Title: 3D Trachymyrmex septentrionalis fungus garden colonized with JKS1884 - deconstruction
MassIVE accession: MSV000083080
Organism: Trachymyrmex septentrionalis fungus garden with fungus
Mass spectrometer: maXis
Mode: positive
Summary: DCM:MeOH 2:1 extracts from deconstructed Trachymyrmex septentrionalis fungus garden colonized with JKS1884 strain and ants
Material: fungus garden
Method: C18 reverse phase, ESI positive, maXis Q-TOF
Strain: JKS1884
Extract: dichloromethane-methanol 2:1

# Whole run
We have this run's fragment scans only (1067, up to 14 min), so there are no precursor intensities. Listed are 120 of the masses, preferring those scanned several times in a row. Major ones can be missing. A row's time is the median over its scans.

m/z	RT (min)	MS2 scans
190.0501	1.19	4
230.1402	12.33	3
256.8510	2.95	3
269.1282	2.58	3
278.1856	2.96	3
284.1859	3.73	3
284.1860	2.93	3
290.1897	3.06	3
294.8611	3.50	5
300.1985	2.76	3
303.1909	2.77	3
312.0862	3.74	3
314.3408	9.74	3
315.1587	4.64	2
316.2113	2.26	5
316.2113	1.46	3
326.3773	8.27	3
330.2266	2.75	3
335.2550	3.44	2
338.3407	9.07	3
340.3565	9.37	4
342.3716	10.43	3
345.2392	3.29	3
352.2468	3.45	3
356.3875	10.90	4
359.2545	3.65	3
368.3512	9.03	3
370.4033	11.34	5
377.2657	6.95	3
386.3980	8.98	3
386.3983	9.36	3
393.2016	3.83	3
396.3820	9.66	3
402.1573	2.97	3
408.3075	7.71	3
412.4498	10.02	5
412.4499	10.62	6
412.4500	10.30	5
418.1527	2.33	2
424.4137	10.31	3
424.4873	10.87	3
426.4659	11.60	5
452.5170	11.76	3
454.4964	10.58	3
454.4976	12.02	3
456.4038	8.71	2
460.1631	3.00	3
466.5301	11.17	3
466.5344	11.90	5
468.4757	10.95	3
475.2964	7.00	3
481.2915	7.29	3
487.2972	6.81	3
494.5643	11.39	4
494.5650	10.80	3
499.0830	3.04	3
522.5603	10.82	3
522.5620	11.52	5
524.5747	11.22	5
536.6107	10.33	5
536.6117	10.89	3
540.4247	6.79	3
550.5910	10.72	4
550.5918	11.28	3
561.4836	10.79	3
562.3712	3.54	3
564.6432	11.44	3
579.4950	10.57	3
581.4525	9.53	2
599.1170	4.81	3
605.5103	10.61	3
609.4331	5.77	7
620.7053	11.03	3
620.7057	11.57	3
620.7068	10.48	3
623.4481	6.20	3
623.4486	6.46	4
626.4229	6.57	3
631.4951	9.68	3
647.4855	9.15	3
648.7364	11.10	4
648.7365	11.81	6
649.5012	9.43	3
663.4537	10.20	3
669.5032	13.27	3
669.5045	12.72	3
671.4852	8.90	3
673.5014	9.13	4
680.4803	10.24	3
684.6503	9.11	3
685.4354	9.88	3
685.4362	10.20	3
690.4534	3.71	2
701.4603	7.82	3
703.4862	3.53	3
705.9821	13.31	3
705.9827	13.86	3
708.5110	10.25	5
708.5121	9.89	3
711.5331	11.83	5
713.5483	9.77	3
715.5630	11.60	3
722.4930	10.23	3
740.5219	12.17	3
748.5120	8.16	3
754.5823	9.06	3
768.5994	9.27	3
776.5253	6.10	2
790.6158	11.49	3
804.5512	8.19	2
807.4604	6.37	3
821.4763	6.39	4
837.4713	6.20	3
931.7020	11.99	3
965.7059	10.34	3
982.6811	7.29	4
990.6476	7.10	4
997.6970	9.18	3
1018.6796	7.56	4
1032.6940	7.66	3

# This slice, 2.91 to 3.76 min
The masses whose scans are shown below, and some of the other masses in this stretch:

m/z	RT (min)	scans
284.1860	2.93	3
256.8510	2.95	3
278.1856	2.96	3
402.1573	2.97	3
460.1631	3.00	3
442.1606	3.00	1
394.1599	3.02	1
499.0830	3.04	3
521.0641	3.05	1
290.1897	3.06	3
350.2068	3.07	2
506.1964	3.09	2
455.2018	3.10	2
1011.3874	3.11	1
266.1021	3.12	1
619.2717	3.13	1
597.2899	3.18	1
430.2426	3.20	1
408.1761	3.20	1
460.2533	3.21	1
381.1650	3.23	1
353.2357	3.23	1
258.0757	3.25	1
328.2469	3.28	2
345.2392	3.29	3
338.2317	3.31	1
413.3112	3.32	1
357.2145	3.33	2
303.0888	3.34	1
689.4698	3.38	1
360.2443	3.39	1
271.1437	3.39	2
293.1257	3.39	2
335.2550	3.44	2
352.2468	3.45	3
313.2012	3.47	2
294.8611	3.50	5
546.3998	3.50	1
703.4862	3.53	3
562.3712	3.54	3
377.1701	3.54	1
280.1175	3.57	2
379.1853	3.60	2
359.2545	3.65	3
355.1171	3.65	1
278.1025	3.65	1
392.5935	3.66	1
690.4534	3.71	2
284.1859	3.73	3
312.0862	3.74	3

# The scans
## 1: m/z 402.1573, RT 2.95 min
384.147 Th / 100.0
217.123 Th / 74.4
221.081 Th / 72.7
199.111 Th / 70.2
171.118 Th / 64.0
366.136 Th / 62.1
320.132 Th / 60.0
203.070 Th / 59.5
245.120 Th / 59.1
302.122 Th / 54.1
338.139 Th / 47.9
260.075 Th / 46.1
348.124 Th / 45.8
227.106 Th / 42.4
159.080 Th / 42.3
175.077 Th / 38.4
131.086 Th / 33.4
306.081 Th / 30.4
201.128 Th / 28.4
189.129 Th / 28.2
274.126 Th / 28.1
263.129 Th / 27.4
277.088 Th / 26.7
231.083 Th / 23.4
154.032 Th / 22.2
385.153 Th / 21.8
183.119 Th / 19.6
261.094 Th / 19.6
Ion C18H28NO7S+, likely [M+H]+ of C18H27NO7S; structure open.
Peak formulas, by exact mass:
- 131.086: C10H11+
- 154.032: C7H8NOS+
- 159.080: C11H11O+
- 171.118: C13H15+
- 175.077: C11H11O2+
- 189.129: C13H17O+
- 199.111: C14H15O+
- 201.128: C14H17O+
- 203.070: C12H11O3+
- 217.123: C14H17O2+
- 221.081: C12H13O4+
- 227.106: C15H15O2+
- 245.120: C12H21O3S+
- 261.094: C15H17O2S+
- 263.129: C15H19O4+
- 274.126: C16H20NOS+
- 277.088: C15H17O3S+
- 306.081: C15H16NO4S+
- 320.132: C17H22NO3S+
- 348.124: C15H24O7S+•
- 366.136: C18H24NO5S+ (2 H2O lost)
- 384.147: C18H26NO6S+ (H2O lost)

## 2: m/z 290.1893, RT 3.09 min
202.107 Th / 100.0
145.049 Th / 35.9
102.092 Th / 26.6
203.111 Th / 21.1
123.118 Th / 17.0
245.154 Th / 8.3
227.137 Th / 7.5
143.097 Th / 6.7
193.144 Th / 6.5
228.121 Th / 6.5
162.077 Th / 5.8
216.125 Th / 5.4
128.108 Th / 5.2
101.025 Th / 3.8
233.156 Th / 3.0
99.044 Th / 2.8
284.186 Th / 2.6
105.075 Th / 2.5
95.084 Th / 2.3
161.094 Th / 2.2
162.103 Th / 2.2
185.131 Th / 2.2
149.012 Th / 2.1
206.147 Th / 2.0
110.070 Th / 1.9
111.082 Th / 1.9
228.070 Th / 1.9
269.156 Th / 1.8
Small ions: 128.108 C7H14NO+, 123.118 C9H15+, 102.092 C5H12NO+.

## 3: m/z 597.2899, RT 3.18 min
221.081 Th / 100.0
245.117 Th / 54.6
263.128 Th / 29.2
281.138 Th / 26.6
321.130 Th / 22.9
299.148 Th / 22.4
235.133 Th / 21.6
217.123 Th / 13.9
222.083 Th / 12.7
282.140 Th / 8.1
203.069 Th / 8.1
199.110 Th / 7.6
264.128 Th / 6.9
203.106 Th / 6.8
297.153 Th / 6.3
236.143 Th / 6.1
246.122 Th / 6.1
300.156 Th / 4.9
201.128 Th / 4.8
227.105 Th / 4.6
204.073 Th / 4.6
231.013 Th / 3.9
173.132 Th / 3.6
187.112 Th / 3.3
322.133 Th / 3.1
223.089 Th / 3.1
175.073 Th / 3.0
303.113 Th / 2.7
Tentative composition C30H45O12+.
Peak formulas, by exact mass:
- 201.128: C14H17O+
- 217.123: C14H17O2+
- 221.081: C12H13O4+
- 235.133: C14H19O3+
- 245.117: C15H17O3+
- 263.128: C15H19O4+
- 281.138: C15H21O5+
- 299.148: C15H23O6+

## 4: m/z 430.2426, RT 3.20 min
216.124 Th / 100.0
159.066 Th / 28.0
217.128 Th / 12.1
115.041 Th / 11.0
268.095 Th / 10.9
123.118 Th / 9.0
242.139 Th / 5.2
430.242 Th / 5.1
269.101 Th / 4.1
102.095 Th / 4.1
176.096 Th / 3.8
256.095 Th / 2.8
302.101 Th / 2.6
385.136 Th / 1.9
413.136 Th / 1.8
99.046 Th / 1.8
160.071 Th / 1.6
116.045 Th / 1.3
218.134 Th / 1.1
Likely COC(=O)CCC(=O)OCCN1C(C)(C)CC(OC(=O)CCC(=O)OC)CC1(C)C (C21H35NO8, [M+H]+). Class: Carboxylic acids and derivatives.
Chance of each structure for C21H35NO8 [M+H]+:
- 77% COC(=O)CCC(=O)OCCN1C(C)(C)CC(OC(=O)CCC(=O)OC)CC1(C)C
- 23% none of these
Peak formulas, by exact mass:
- 159.066: C7H11O4+ (piece *CCOC(=O)CCC(=O)OC)
- 216.124: C10H18NO4+
- 242.139: C12H20NO4+
- 268.095: C13H16O6+•
- 430.242: precursor

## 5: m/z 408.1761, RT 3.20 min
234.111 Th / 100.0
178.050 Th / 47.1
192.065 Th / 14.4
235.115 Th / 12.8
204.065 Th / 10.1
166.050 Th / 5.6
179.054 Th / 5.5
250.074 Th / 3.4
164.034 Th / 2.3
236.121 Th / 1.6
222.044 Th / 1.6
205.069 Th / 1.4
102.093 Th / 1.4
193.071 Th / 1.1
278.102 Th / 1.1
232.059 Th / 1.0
Ion C19H26N3O7+, likely [M+H]+ of C19H25N3O7; structure open. Class: Carboxylic acids and derivatives.
Chance of each structure for C19H25N3O7 [M+H]+:
- 12% CC(C)CC(C(=O)NC(CCC(N)=O)C(=O)O)N1Cc2c(O)cc(O)cc2C1=O (in silico)
- 3% CCC(C)C(C(=O)NC(CCC(N)=O)C(=O)O)N1Cc2c(O)cc(O)cc2C1=O (in silico)
- 85% none of these
Peak formulas, by exact mass:
- 166.050: C8H8NO3+
- 178.050: C9H8NO3+
- 192.065: C10H10NO3+

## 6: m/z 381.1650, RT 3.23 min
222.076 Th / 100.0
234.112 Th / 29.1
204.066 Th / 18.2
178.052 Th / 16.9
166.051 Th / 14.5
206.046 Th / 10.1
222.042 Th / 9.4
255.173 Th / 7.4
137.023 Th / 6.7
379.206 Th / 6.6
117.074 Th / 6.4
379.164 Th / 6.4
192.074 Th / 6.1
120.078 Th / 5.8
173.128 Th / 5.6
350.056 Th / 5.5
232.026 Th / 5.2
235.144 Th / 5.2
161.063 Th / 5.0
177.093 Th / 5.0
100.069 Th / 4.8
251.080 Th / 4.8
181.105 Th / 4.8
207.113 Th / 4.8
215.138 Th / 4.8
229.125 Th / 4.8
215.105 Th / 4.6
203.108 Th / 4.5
Tentative composition C18H25N2O7+.
Peak formulas, by exact mass:
- 137.023: C7H5O3+
- 166.051: C8H8NO3+
- 173.128: C8H17N2O2+
- 203.108: C13H15O2+
- 204.066: C11H10NO3+
- 206.046: C10H8NO4+
- 207.113: C11H15N2O2+
- 222.076: C11H12NO4+
- 234.112: C13H16NO3+
- 235.144: C13H19N2O2+

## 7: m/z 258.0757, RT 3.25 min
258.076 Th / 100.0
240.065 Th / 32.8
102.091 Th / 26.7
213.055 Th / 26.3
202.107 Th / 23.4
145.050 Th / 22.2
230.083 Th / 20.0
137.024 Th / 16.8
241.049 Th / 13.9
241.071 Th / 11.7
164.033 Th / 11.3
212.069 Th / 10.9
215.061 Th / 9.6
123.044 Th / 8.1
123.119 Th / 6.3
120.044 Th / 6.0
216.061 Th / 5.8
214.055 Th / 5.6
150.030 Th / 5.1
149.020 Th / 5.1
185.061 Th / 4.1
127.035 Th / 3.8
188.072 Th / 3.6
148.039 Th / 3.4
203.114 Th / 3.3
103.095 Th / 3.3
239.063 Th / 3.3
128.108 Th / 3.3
Tentative composition C14H12NO4+. A better scan would help confirm this.

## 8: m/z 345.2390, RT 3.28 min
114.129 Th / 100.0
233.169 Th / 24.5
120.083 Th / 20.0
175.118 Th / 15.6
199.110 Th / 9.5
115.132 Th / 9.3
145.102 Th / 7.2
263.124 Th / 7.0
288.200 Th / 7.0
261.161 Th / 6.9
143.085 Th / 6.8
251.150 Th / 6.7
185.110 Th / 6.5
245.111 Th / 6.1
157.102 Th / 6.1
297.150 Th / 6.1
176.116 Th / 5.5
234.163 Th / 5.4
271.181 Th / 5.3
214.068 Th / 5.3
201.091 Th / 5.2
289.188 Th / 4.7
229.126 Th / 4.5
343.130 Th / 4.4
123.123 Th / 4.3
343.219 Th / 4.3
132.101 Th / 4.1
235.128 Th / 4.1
Small ions: 145.102 C11H13+, 143.085 C11H11+, 114.129 C7H16N+.

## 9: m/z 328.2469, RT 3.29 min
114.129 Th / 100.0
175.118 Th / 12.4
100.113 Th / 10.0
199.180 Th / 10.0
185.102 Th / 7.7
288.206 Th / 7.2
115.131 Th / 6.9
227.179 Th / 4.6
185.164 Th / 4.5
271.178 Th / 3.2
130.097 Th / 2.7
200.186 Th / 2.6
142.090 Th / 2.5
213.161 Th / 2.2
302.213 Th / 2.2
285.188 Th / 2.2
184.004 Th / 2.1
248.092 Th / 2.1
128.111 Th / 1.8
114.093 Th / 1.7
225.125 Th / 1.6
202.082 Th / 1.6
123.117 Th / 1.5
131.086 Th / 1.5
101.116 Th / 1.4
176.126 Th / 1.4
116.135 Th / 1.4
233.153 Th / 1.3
Tentative composition C18H34NO4+. A better scan would help confirm this.
Peak formulas, by exact mass:
- 100.113: C6H14N+
- 114.129: C7H16N+
- 227.179: C17H23+

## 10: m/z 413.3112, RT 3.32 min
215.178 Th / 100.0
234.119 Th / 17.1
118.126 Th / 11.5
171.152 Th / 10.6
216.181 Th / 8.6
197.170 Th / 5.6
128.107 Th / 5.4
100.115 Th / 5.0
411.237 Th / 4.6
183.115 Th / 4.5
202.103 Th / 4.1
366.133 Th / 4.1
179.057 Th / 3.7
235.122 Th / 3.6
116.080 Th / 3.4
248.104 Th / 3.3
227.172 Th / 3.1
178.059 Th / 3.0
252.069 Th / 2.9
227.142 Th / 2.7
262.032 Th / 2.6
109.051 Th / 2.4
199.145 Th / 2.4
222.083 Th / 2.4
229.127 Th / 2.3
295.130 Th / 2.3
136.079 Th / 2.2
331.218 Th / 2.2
The ion is C21H41N4O4+. A better scan would help confirm this.

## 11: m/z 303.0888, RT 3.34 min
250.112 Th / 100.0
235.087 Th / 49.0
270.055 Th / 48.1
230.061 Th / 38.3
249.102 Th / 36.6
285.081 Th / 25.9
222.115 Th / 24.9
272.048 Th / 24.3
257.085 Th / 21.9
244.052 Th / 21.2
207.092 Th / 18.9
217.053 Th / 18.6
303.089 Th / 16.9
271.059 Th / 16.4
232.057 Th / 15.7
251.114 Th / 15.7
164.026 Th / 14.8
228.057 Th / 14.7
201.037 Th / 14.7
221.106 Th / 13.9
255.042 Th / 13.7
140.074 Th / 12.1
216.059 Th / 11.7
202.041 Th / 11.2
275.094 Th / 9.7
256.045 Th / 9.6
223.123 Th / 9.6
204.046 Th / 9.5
Ion C16H16ClN2O2+; neutral C16H15ClN2O2, RDBE 10; structure open.
Peak formulas, by exact mass:
- 164.026: C9H7ClN+
- 207.092: C14H11N2+ (C2H5ClO2 lost)
- 216.059: C13H11ClN+ (C3H5NO2 lost)
- 217.053: C12H10ClN2+ (C4H6O2 lost)
- 222.115: C15H14N2+•
- 223.123: C15H15N2+ (CHClO2 lost)
- 228.057: C14H11ClN+ (C2H5NO2 lost)
- 230.061: C13H11ClN2+•
- 235.087: C15H11N2O+
- 244.052: C14H11ClNO+ (C2H5NO lost)
- 249.102: C16H13N2O+
- 250.112: C16H14N2O+•
- 257.085: C15H14ClN2+ (CH2O2 lost)
- 270.055: C15H11ClN2O+•
- 272.048: C15H11ClNO2+ (CH5N lost)
- 275.094: C15H16ClN2O+ (CO lost)
- 303.089: precursor

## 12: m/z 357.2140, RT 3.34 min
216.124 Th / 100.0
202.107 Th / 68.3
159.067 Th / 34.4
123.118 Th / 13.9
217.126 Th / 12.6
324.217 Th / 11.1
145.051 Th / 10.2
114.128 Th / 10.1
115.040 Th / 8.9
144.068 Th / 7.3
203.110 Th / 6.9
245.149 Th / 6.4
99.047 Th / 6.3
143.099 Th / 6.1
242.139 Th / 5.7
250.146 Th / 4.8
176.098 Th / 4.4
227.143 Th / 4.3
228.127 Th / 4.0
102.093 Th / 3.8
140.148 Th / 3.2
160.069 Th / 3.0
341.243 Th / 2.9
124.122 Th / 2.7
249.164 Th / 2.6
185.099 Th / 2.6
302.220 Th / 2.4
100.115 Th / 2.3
Reads as magnesium adduct ion (MgC17H34N2O2Cl+).

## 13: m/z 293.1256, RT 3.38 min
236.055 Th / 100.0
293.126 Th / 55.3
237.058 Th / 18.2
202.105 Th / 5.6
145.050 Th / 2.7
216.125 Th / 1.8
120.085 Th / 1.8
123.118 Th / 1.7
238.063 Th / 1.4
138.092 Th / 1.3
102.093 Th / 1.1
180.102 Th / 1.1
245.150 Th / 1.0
Likely Quinolactacin A, CCC(C)C1N=C(O)c2c1n(C)c1ccccc1c2=O (C16H18N2O2, [M+Na]+).
Chance of each structure for C16H18N2O2 [M+Na]+:
- 74% Quinolactacin A, CCC(C)C1N=C(O)c2c1n(C)c1ccccc1c2=O
- 4% Quinolactacin E, CC(C)CC1NC(=O)c2c1n(C)c1ccccc1c2=O
- 22% none of these
Peak formulas, by exact mass:
- 236.055: C12H9N2NaO2+•
- 293.126: precursor

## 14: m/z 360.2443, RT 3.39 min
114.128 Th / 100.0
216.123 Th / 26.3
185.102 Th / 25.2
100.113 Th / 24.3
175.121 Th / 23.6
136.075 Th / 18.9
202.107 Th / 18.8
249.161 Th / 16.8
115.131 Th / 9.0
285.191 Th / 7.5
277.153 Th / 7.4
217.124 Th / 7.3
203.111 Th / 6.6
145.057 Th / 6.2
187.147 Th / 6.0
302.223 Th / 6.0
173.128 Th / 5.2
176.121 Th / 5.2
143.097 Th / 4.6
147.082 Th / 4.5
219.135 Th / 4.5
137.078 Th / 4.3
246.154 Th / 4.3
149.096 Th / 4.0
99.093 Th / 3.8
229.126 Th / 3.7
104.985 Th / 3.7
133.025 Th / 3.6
Small ions: 114.128 C7H16N+, 100.113 C6H14N+.

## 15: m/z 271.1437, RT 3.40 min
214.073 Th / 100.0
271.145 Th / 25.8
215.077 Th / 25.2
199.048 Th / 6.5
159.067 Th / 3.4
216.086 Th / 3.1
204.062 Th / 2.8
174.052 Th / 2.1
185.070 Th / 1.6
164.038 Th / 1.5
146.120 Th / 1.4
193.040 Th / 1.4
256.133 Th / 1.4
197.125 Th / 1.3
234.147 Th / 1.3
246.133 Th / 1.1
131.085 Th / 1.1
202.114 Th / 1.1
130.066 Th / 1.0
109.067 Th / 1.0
Appears at about the same time as scan 13, and the two masses fit one molecule, C16H18N2O2, as [M+Na]+ there and [M+H]+ here. [M+H]+, C16H18N2O2, O=C1NC(C(C)CC)c2c1c(=O)c1ccccc1n2C, Quinolactacin A [level 2]. Belongs to Organoheterocyclic compounds > Quinolines and derivatives.
Peak formulas, by exact mass:
- 214.073: C12H10N2O2+•
- 271.145: precursor

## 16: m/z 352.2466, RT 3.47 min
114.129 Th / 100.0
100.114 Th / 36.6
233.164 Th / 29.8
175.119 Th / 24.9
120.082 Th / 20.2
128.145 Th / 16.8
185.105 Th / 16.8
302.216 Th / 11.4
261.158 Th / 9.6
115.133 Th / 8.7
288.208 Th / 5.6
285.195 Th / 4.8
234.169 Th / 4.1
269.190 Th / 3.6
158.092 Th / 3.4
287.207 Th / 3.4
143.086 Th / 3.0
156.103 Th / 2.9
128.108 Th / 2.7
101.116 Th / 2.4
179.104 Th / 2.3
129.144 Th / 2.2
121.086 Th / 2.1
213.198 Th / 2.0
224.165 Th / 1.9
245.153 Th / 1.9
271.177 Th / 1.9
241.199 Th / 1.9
Tentative composition C20H34NO4+. A better scan would help confirm this.

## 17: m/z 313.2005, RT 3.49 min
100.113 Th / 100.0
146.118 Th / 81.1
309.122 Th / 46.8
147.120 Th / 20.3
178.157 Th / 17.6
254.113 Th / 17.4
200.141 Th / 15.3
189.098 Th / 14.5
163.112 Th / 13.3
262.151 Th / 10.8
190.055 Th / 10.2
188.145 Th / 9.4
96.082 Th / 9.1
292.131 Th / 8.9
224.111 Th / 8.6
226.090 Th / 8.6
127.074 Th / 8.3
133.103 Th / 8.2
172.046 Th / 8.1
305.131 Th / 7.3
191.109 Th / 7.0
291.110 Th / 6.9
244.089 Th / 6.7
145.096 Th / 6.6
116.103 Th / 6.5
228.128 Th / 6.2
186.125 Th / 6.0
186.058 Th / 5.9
Small ions: 163.112 C11H15O+.

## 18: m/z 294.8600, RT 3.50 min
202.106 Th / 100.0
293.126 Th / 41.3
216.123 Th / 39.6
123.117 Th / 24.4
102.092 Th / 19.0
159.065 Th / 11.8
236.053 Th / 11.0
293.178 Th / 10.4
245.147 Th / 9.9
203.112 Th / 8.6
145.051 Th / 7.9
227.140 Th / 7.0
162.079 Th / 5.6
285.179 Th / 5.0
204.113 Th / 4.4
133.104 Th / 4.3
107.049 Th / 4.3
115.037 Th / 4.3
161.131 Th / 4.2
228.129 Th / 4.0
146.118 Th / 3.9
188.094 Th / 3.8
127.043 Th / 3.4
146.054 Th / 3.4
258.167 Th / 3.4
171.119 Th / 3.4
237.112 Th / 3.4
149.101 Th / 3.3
Unknown.

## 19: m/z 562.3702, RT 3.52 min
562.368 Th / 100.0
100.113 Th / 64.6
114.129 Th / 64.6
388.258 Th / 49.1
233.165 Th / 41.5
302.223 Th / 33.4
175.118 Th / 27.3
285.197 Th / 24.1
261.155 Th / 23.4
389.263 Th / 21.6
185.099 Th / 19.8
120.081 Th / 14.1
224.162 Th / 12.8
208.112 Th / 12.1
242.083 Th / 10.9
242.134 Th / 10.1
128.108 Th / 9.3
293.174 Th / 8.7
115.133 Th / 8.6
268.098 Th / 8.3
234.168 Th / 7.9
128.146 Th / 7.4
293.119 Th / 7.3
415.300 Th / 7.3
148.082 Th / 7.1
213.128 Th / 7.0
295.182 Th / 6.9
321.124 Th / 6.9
Small ions: 128.108 C7H14NO+, 120.081 C8H10N+, 100.113 C6H14N+. Often a marker: 120.081 (phenylalanine immonium); isomers are possible.

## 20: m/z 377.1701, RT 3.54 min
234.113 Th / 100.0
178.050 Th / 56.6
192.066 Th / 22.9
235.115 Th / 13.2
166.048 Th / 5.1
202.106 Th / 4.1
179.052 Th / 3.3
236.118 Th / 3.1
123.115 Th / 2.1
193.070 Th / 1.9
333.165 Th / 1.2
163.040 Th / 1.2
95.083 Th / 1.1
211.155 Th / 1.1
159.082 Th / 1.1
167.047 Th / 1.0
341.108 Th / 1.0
Ion C19H25N2O6+, likely [M+H]+ of C19H24N2O6; structure open. Class: Carboxylic acids and derivatives.
Chance of each structure for C19H24N2O6 [M+H]+:
- 18% CC(C)CC(C(=O)N1CCCC1C(=O)O)N1Cc2c(O)cc(O)cc2C1=O (in silico)
- 82% none of these
Peak formulas, by exact mass:
- 178.050: C9H8NO3+
- 192.066: C10H10NO3+
- 234.113: C13H16NO3+

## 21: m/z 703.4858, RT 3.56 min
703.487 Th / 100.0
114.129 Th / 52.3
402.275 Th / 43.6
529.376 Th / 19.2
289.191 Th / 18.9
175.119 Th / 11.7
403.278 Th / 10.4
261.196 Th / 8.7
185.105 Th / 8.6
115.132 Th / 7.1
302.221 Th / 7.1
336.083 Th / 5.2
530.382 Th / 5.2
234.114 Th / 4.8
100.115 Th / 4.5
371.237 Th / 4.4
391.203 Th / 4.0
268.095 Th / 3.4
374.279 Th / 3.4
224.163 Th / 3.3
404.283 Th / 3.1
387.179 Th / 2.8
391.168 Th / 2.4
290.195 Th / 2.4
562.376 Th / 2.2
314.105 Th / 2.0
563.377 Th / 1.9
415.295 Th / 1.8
Tentative composition C36H63N8O6+.
Chance of each structure for C36H62N8O6 [M+H]+:
- 17% CCC(C)C(C(=O)NC(CCCN=C(N)N)C(=O)O)N(C)C(=O)C(CC(C)C)NC(=O)C(Cc1ccccc1)NC(=O)C(CC(C)C)N(C)C
- 83% none of these
Peak formulas, by exact mass:
- 114.129: C7H16N+
- 175.119: C6H15N4O2+
- 261.196: C16H25N2O+
- 268.095: C12H10N7O+
- 289.191: C17H25N2O2+
- 336.083: C15H10N7O3+
- 387.179: C18H23N6O4+
- 402.275: C23H36N3O3+
- 529.376: C30H49N4O4+
- 562.376: C33H48N5O3+
- 703.487: precursor

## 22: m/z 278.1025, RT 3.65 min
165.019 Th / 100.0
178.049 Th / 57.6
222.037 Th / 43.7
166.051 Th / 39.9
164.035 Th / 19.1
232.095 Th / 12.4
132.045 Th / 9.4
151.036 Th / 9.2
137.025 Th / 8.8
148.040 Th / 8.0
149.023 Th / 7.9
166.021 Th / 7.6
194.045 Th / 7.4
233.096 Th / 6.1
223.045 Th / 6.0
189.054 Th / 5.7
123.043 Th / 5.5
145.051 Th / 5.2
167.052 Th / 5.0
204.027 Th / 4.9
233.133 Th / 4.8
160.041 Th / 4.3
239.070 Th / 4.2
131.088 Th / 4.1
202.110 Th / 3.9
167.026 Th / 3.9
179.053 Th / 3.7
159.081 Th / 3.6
The ion is C14H16NO5+.
Peak formulas, by exact mass:
- 132.045: C8H6NO+
- 145.051: C6H9O4+
- 148.040: C8H6NO2+
- 149.023: C8H5O3+
- 164.035: C8H6NO3+
- 165.019: C8H5O4+
- 166.051: C8H8NO3+
- 178.049: C9H8NO3+
- 194.045: C9H8NO4+ (C5H8O lost)

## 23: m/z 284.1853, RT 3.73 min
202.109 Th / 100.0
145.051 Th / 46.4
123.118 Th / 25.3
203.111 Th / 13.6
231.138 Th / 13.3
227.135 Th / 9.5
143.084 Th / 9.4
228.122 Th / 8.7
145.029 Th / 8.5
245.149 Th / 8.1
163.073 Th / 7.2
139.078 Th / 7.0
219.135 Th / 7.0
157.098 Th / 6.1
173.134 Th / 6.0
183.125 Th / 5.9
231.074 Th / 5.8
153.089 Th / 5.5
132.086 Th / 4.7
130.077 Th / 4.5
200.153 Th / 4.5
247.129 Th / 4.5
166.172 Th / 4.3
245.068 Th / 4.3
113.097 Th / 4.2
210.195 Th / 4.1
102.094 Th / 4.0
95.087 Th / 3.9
Tentative composition C15H26NO4+.
Peak formulas, by exact mass:
- 113.097: C7H13O+
- 123.118: C9H15+
- 145.029: C9H5O2+
- 202.109: C9H16NO4+ (C6H10 lost)
- 228.122: C11H18NO4+ (C4H8 lost)
- 231.138: C15H19O2+ (2 H2O + NH3 lost)

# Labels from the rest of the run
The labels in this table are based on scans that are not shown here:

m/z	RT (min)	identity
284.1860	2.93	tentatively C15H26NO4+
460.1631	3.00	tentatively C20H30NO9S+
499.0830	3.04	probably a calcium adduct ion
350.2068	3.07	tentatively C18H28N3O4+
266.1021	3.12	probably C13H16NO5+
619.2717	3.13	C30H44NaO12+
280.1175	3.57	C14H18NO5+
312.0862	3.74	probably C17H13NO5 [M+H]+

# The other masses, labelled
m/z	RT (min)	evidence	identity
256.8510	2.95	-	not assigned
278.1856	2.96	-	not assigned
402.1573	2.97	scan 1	probably C18H27NO7S [M+H]+
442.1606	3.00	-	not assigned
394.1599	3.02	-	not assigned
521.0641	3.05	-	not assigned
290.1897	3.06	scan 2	not assigned
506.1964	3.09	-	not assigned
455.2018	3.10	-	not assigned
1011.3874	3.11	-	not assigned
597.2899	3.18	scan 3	tentatively C30H45O12+
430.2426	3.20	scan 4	likely COC(=O)CCC(=O)OCCN1C(C)(C)CC(OC(=O)CCC(=O)OC)CC1(C)C, C21H35NO8 [M+H]+, usually a lab contaminant
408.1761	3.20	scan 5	probably C19H25N3O7 [M+H]+
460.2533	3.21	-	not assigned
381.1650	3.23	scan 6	tentatively C18H25N2O7+
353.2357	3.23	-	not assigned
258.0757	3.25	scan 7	tentatively C14H12NO4+
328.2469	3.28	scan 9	tentatively C18H34NO4+
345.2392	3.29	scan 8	not assigned
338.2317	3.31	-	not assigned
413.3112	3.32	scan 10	probably C21H41N4O4+
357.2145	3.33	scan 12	probably a magnesium adduct ion
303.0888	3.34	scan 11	C16H16ClN2O2+
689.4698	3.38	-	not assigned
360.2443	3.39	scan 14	not assigned
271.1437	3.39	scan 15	putatively Quinolactacin A, C16H18N2O2 [M+H]+
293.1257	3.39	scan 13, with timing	probably [M+Na]+ of the molecule that gives 271.1437 (putatively Quinolactacin A)
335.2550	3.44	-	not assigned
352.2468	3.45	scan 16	tentatively C20H34NO4+
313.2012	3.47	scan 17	not assigned
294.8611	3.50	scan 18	not assigned
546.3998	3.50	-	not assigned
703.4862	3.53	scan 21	tentatively C36H63N8O6+
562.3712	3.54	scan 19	not assigned
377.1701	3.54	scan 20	probably C19H24N2O6 [M+H]+
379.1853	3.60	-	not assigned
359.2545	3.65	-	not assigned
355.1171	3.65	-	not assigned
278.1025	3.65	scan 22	C14H16NO5+
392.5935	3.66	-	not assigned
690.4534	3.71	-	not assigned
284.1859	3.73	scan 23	tentatively C15H26NO4+

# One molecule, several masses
- At 3.39 min, 2 masses probably come from one molecule, putatively Quinolactacin A (C16H18N2O2): 271.1437 [M+H]+ and 293.1257 [M+Na]+.